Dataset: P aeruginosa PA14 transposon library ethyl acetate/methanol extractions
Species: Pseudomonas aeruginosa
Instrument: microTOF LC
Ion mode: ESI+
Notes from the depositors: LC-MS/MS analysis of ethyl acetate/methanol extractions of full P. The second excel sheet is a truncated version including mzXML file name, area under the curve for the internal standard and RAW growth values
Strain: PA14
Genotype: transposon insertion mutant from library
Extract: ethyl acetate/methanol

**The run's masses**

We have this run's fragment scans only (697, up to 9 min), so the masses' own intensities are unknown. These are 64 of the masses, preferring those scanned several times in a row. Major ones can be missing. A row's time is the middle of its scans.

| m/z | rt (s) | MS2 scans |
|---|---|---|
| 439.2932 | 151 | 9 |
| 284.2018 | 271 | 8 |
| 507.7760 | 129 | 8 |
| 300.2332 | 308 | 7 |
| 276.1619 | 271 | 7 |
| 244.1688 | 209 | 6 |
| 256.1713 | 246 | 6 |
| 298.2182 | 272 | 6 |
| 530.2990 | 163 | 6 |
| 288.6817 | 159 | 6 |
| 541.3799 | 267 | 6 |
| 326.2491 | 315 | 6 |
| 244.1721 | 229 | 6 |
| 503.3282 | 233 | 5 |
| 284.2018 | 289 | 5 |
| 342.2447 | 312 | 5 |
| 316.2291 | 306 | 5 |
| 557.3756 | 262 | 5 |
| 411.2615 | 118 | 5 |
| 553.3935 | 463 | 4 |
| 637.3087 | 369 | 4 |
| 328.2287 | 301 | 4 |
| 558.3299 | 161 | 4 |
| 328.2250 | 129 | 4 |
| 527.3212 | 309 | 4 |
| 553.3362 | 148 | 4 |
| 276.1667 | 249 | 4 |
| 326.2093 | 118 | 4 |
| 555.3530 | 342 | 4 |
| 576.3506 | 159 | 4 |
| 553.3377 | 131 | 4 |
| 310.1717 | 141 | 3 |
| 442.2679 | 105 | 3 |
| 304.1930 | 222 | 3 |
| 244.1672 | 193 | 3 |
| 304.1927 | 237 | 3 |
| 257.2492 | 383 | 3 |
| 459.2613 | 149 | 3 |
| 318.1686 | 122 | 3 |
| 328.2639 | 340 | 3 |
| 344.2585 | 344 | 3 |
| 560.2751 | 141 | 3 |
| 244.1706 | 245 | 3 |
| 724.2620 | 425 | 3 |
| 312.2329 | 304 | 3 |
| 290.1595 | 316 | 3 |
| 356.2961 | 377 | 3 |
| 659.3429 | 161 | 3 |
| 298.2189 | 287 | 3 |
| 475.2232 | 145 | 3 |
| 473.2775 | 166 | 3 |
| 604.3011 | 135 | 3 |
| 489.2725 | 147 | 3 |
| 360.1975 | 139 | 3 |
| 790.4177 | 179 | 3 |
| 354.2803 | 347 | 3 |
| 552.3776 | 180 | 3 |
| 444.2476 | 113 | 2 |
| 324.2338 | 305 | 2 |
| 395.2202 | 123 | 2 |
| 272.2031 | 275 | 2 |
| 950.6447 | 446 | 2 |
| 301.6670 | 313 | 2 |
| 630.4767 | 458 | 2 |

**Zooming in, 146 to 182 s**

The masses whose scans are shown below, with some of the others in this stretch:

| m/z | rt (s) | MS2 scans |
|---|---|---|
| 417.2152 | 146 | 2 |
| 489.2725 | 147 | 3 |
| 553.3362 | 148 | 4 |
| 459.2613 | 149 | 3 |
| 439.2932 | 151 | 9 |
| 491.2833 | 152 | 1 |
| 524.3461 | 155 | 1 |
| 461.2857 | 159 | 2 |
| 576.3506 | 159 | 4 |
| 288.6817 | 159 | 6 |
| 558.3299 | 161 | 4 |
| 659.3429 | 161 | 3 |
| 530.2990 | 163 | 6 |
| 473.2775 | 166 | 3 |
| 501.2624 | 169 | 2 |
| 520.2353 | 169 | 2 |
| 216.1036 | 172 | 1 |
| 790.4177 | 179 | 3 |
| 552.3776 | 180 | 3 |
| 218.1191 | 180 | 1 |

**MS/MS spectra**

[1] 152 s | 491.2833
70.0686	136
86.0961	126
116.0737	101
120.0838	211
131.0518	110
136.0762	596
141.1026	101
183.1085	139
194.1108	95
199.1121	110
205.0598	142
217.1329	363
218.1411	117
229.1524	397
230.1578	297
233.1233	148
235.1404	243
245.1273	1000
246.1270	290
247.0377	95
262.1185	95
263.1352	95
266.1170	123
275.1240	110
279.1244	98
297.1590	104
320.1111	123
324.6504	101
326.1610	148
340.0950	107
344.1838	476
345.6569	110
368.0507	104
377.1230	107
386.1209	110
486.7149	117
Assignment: Tentative composition C25H39N4O6+. This scan alone may not settle the call. Estimated probability 0.72.
Chance of each structure for C25H38N4O6 [M+H]+: tyrosyl-l-valyl-l-prolyl-l-leucine, CC(C)CC(NC(=O)C1CCCN1C(=O)C(NC(=O)C(N)Cc1ccc(O)cc1)C(C)C)C(=O)O (0.22) | CCC(C)C(NC(=O)C1CCCN1C(=O)C(NC(=O)C(N)Cc1ccc(O)cc1)C(C)C)C(=O)O (in silico) (0.06) | other (0.72)
Assigned peaks: 326.1610 = C16H24NO6+ (C9H15N3 lost) | 320.1111 = C16H18NO6+ (C9H21N3 lost) | 279.1244 = C15H19O5+ | 275.1240 = C11H19N2O6+ | 266.1170 = C17H16NO2+ | 263.1352 = C9H19N4O5+ | 262.1185 = C13H16N3O3+ | 246.1270 = C18H16N+ | 245.1273 = C14H17N2O2+ | 235.1404 = C8H19N4O4+ | 233.1233 = C8H17N4O4+ | 229.1524 = C11H21N2O3+ | 217.1329 = C13H17N2O+ | 205.0598 = C10H9N2O3+ | 199.1121 = C14H15O+ | 183.1085 = C4H15N4O4+ | 141.1026 = C7H13N2O+ | 136.0762 = C8H10NO+ | 86.0961 = C5H12N+

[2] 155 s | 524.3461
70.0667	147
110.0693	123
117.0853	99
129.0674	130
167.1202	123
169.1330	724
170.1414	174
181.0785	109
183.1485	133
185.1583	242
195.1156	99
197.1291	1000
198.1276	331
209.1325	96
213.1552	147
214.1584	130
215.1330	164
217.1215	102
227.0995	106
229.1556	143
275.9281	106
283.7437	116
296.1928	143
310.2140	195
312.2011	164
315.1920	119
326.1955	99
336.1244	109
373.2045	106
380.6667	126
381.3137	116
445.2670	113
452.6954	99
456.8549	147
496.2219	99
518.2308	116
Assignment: [M+H]+ of C26H45N5O6; a weak lead is CC(C)CC(NC(=O)C(N)C(C)C)C(=O)N1CCCC1C(=O)NC(C(=O)N1CCCC1C(=O)O)C(C)C or something close to it. Estimated probability 0.55. Class: Polypeptides. This scan alone may not settle the call.
Assigned peaks: 445.2670 = C25H37N2O5+ | 373.2045 = C16H29N4O6+ (C10H17N lost) | 326.1955 = C17H28NO5+ (C9H18N4O lost) | 312.2011 = C14H26N5O3+ | 310.2140 = C16H28N3O3+ | 296.1928 = C10H26N5O5+ | 229.1556 = C11H21N2O3+ | 227.0995 = C5H15N4O6+ | 217.1215 = C14H17O2+ | 214.1584 = C15H20N+ | 209.1325 = C16H17+ | 198.1276 = C14H16N+ | 197.1291 = C10H17N2O2+ | 195.1156 = C15H15+ | 183.1485 = C10H19N2O+ | 169.1330 = C9H17N2O+ | 129.0674 = C5H9N2O2+ | 70.0667 = C4H8N+

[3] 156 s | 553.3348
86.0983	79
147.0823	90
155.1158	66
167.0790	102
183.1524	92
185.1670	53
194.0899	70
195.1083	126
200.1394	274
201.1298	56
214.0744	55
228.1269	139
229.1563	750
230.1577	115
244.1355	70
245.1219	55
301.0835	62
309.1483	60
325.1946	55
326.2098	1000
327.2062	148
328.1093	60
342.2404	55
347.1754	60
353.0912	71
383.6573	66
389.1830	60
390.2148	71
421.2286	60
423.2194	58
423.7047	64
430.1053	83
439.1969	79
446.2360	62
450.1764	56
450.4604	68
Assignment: [M+H]+ of C26H44N6O7; a weak lead is CCC(C)C(NC(=O)C(N)CC(N)=O)C(=O)N1CCCC1C(=O)N1CCCC1C(=O)NC(CC(C)C)C(=O)O or something close to it. Estimated probability 0.52. Class: Polypeptides. This scan alone may not settle the call.
Chance of each structure for C26H44N6O7 [M+H]+: CCC(C)C(NC(=O)C(N)CC(N)=O)C(=O)N1CCCC1C(=O)N1CCCC1C(=O)NC(CC(C)C)C(=O)O (0.28) | CCC(C)C(NC(=O)C1CCCN1C(=O)C1CCCN1C(=O)C(NC(=O)C(N)CC(N)=O)C(C)CC)C(=O)O (in silico) (0.08) | other (0.64)
Assigned peaks: 439.1969 = C18H27N6O7+ (C8H18 lost) | 423.2194 = C20H31N4O6+ (C6H14N2O lost) | 421.2286 = C22H33N2O6+ (C4H12N4O lost) | 347.1754 = C17H23N4O4+ | 309.1483 = C9H21N6O6+ | 244.1355 = C15H18NO2+ | 228.1269 = C12H14N5+ | 200.1394 = C9H18N3O2+ | 195.1083 = C5H15N4O4+ | 185.1670 = C10H21N2O+ | 147.0823 = C10H11O+ | 86.0983 = C5H12N+

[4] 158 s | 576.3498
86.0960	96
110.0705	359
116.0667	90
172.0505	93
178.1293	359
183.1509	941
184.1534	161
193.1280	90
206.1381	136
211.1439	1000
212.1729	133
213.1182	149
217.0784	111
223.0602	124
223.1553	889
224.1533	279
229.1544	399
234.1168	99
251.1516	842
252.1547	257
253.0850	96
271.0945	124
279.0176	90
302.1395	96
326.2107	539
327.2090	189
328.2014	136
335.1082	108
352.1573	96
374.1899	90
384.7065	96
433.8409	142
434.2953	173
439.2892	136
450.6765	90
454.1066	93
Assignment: Ion C28H46N7O6+, likely [M+H]+ of C28H45N7O6; structure open. Estimated probability 0.90. Class: Polypeptides.
Chance of each structure for C28H45N7O6 [M+H]+: CC(C)CC(NC(=O)C1CCCN1C(=O)C(CC(C)C)NC(=O)C(N)Cc1cnc[nH]1)C(=O)N1CCCC1C(=O)O (0.18) | CCC(C)C(NC(=O)C(N)Cc1cnc[nH]1)C(=O)N1CCCC1C(=O)NC(CC(C)C)C(=O)N1CCCC1C(=O)O (in silico) (0.07) | CCC(C)C(NC(=O)C1CCCN1C(=O)C(NC(=O)C(N)Cc1cnc[nH]1)C(C)CC)C(=O)N1CCCC1C(=O)O (in silico) (0.05) | CC(C)CC(N)C(=O)NC(Cc1cnc[nH]1)C(=O)N1CCCC1C(=O)NC(CC(C)C)C(=O)N1CCCC1C(=O)O (in silico) (0.03) | other (0.67)
Assigned peaks: 439.2892 = C22H39N4O5+ (C6H7N3O lost) | 352.1573 = C15H22N5O5+ | 335.1082 = C13H15N6O5+ | 229.1544 = C11H21N2O3+ | 217.0784 = C15H9N2+ | 213.1182 = C5H17N4O5+ | 211.1439 = C11H19N2O2+ | 183.1509 = C10H19N2O+ | 178.1293 = C5H16N5O2+ | 172.0505 = C9H6N3O+ | 110.0705 = C5H8N3+ | 86.0960 = C5H12N+

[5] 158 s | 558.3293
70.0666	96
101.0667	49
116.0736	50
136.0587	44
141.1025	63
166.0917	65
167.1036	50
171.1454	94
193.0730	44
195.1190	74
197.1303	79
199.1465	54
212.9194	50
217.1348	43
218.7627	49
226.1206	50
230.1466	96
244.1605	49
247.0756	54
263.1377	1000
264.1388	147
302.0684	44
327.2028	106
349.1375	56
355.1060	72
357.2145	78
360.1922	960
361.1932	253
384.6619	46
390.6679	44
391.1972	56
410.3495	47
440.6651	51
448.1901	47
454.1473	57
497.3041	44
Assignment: [M+H]+ of C29H43N5O6; probably CC(C)C(N)C(=O)NC(C(=O)N1CCCC1C(=O)N1CCCC1C(=O)NC(Cc1ccccc1)C(=O)O)C(C)C or a near isomer. Estimated probability 0.74. Class: Polypeptides. This scan alone may not settle the call.
Assigned peaks: 410.3495 = C27H44N3+ (C2N2O6 lost) | 391.1972 = C19H27N4O5+ (C10H17NO lost) | 360.1922 = C19H26N3O4+ (C10H18N2O2 lost) | 349.1375 = C17H21N2O6+ | 247.0756 = C17H11O2+ | 217.1348 = C13H17N2O+ | 199.1465 = C15H19+ | 195.1190 = C15H15+ | 193.0730 = C8H9N4O2+ | 167.1036 = C5H15N2O4+ | 141.1025 = C7H13N2O+ | 70.0666 = C4H8N+

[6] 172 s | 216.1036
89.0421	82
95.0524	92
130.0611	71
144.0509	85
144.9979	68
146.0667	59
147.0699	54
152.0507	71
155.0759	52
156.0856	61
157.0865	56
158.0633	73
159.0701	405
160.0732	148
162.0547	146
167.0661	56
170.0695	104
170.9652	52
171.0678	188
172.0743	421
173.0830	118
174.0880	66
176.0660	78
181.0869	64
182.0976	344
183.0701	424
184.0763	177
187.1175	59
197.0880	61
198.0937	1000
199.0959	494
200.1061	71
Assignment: Tentative composition C13H14NO2+.

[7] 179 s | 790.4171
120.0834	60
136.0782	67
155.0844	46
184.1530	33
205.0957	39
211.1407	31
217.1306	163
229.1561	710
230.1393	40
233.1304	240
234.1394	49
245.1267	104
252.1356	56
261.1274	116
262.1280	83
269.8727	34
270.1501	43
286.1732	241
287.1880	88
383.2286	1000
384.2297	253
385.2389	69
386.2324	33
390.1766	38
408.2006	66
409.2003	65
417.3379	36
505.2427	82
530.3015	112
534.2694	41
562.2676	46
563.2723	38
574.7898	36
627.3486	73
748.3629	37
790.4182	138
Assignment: [M+H]+ of C41H55N7O9; a weak lead is CCC(C)C(NC(=O)C1CCCN1C(=O)CNC(=O)C1CCCN1C(=O)C(Cc1ccccc1)NC(=O)C1CCCN1C(=O)C(N)Cc1ccc(O)cc1)C(=O)O or something close to it. Estimated probability 0.70.
Assigned peaks: 790.4182 = C41H56N7O9+ (precursor) | 217.1306 = C8H17N4O3+ | 155.0844 = C12H11+

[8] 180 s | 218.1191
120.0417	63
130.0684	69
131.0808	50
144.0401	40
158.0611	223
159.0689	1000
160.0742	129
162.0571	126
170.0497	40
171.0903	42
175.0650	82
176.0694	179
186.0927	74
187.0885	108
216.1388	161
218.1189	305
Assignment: Tentative composition C13H16NO2+. This scan alone may not settle the call. Estimated probability 0.74.
Chance of each structure for C13H15NO2 [M+H]+: 2-butyl-1-hydroxyquinolin-4-one, CCCCc1cc(=O)c2ccccc2n1O (0.09) | CC(C)Cc1cc(=O)c2ccccc2n1O (in silico) (0.04) | other (0.87)
Assigned peaks: 218.1189 = C13H16NO2+ (precursor) | 186.0927 = C12H12NO+ (CH4O lost) | 176.0694 = C10H10NO2+ (C3H6 lost) | 158.0611 = C10H8NO+ (C3H8O lost)

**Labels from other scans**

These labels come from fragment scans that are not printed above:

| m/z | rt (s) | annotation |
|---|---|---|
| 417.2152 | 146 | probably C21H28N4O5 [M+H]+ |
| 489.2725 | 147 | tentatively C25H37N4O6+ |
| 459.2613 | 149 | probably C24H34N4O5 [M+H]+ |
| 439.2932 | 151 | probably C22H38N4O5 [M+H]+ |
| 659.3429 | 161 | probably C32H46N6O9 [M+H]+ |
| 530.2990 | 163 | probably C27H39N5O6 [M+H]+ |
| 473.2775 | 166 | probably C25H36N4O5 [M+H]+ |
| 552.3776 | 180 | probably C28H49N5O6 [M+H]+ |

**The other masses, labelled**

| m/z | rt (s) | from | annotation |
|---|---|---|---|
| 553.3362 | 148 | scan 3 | tentatively CCC(C)C(NC(=O)C(N)CC(N)=O)C(=O)N1CCCC1C(=O)N1CCCC1C(=O)NC(CC(C)C)C(=O)O or an isomer, C26H44N6O7 [M+H]+ |
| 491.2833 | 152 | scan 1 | tentatively C25H39N4O6+ |
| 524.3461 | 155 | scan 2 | tentatively CC(C)CC(NC(=O)C(N)C(C)C)C(=O)N1CCCC1C(=O)NC(C(=O)N1CCCC1C(=O)O)C(C)C or an isomer, C26H45N5O6 [M+H]+ |
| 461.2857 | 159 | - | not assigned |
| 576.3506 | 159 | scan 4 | probably C28H45N7O6 [M+H]+ |
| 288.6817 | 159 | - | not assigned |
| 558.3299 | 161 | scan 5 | likely CC(C)C(N)C(=O)NC(C(=O)N1CCCC1C(=O)N1CCCC1C(=O)NC(Cc1ccccc1)C(=O)O)C(C)C or an isomer, C29H43N5O6 [M+H]+ |
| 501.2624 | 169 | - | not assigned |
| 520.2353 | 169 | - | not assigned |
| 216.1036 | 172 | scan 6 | tentatively C13H14NO2+ |
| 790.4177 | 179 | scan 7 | tentatively CCC(C)C(NC(=O)C1CCCN1C(=O)CNC(=O)C1CCCN1C(=O)C(Cc1ccccc1)NC(=O)C1CCCN1C(=O)C(N)Cc1ccc(O)cc1)C(=O)O or an isomer, C41H55N7O9 [M+H]+ |
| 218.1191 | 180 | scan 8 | tentatively C13H16NO2+ |